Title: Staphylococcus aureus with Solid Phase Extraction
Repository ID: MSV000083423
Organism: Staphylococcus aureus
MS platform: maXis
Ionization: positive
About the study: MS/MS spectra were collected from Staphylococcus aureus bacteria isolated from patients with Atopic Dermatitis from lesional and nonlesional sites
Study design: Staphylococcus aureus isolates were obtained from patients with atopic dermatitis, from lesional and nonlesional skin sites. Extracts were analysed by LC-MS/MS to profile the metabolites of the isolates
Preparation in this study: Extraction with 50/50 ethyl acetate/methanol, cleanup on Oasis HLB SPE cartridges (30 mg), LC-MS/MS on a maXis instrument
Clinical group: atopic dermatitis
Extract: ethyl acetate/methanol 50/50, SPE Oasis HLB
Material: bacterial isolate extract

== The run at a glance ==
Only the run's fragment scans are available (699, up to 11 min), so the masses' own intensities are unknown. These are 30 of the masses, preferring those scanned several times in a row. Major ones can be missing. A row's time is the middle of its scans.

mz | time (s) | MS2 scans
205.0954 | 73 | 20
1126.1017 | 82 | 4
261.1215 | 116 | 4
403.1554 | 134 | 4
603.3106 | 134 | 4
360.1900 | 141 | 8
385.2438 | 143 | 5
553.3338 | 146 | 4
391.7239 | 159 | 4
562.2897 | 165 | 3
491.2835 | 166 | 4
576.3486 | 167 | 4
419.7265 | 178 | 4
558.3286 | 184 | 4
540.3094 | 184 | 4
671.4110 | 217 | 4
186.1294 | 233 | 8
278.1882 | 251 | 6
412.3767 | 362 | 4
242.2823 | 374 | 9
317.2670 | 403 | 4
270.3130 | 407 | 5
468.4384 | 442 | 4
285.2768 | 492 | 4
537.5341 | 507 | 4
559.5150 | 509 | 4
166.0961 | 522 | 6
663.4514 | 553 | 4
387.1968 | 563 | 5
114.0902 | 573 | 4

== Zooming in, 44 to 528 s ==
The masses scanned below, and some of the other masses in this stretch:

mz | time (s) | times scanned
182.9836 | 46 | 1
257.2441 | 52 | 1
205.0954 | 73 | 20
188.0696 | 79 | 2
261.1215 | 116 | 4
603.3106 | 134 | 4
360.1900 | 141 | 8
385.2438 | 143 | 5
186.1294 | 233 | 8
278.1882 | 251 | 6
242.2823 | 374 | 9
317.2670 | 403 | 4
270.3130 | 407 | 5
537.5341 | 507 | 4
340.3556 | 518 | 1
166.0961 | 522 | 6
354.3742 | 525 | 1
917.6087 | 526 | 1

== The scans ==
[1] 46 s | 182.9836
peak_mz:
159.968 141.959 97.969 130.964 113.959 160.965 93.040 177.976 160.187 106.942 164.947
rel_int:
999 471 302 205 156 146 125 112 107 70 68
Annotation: Reads as inorganic or metal-containing ion. Estimated probability 0.80.

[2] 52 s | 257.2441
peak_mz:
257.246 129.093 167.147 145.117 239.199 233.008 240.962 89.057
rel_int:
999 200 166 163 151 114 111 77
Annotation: Tentative composition C16H33O2+. A better scan would help confirm this.

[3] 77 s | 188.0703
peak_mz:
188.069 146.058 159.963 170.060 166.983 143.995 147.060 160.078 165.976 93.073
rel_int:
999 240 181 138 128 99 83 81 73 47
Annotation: Ion formula C11H10NO2+; adduct and structure open.

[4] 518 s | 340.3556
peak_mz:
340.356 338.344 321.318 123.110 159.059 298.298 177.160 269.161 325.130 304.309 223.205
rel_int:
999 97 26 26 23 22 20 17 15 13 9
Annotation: Ion formula C22H46NO+; adduct and structure open. A better scan would help confirm this.

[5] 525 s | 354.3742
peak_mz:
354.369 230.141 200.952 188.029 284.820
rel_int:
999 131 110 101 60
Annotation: Tentative composition C23H48NO+. A better scan would help confirm this.

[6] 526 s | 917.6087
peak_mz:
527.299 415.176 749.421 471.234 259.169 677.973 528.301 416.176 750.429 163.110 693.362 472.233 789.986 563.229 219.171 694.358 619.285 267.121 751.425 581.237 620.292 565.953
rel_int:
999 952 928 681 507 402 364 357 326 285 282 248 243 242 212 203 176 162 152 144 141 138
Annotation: [M+H]+ of C56H84O10; best candidate, uncertain: CC(C)(C)c1cc(CCC(=O)OCC(CO)(COC(=O)CCc2cc(C(C)(C)C)c(O)c(C(C)(C)C)c2)COC(=O)CCc2cc(C(C)(C)C)c(O)c(C(C)(C)C)c2)cc(C(C)(C)C)c1O. A better scan would help confirm this. Estimated probability 0.60.
Peak assignments: 749.421 C44H61O10+; 693.362 C40H53O10+; 619.285 C36H43O9+; 581.237 C32H37O10+; 563.229 C32H35O9+; 527.299 C31H43O7+; 415.176 C23H27O7+; 267.121 C14H19O5+; 259.169 C17H23O2+; 219.171 C15H23O+; 163.110 C11H15O+
Structure candidates for C56H84O10 [M+H]+, most likely first: CC(C)(C)c1cc(CCC(=O)OCC(CO)(COC(=O)CCc2cc(C(C)(C)C)c(O)c(C(C)(C)C)c2)COC(=O)CCc2cc(C(C)(C)C)c(O)c(C(C)(C)C)c2)cc(C(C)(C)C)c1O, p=0.60; something else, p=0.40

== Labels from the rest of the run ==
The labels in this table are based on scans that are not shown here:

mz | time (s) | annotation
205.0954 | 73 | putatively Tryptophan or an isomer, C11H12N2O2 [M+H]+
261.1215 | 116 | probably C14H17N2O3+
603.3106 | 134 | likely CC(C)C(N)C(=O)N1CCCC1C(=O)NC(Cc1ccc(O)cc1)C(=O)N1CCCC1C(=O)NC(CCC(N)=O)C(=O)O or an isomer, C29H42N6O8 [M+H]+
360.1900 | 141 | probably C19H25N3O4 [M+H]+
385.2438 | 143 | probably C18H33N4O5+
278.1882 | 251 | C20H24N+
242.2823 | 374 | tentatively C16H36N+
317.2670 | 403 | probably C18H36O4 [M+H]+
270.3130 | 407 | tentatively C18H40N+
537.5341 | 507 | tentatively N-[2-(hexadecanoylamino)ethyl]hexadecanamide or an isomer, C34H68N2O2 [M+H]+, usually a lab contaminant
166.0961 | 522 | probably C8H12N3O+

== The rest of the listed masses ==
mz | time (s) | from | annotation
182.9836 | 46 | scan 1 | probably an inorganic or metal-containing ion
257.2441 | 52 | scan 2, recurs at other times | tentatively C16H33O2+ (perhaps background, or a peak's tail)
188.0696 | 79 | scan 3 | probably C11H10NO2+
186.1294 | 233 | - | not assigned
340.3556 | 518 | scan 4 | probably C22H46NO+
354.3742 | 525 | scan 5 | tentatively C23H48NO+
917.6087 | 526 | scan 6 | tentatively CC(C)(C)c1cc(CCC(=O)OCC(CO)(COC(=O)CCc2cc(C(C)(C)C)c(O)c(C(C)(C)C)c2)COC(=O)CCc2cc(C(C)(C)C)c(O)c(C(C)(C)C)c2)cc(C(C)(C)C)c1O, C56H84O10 [M+H]+, usually a lab contaminant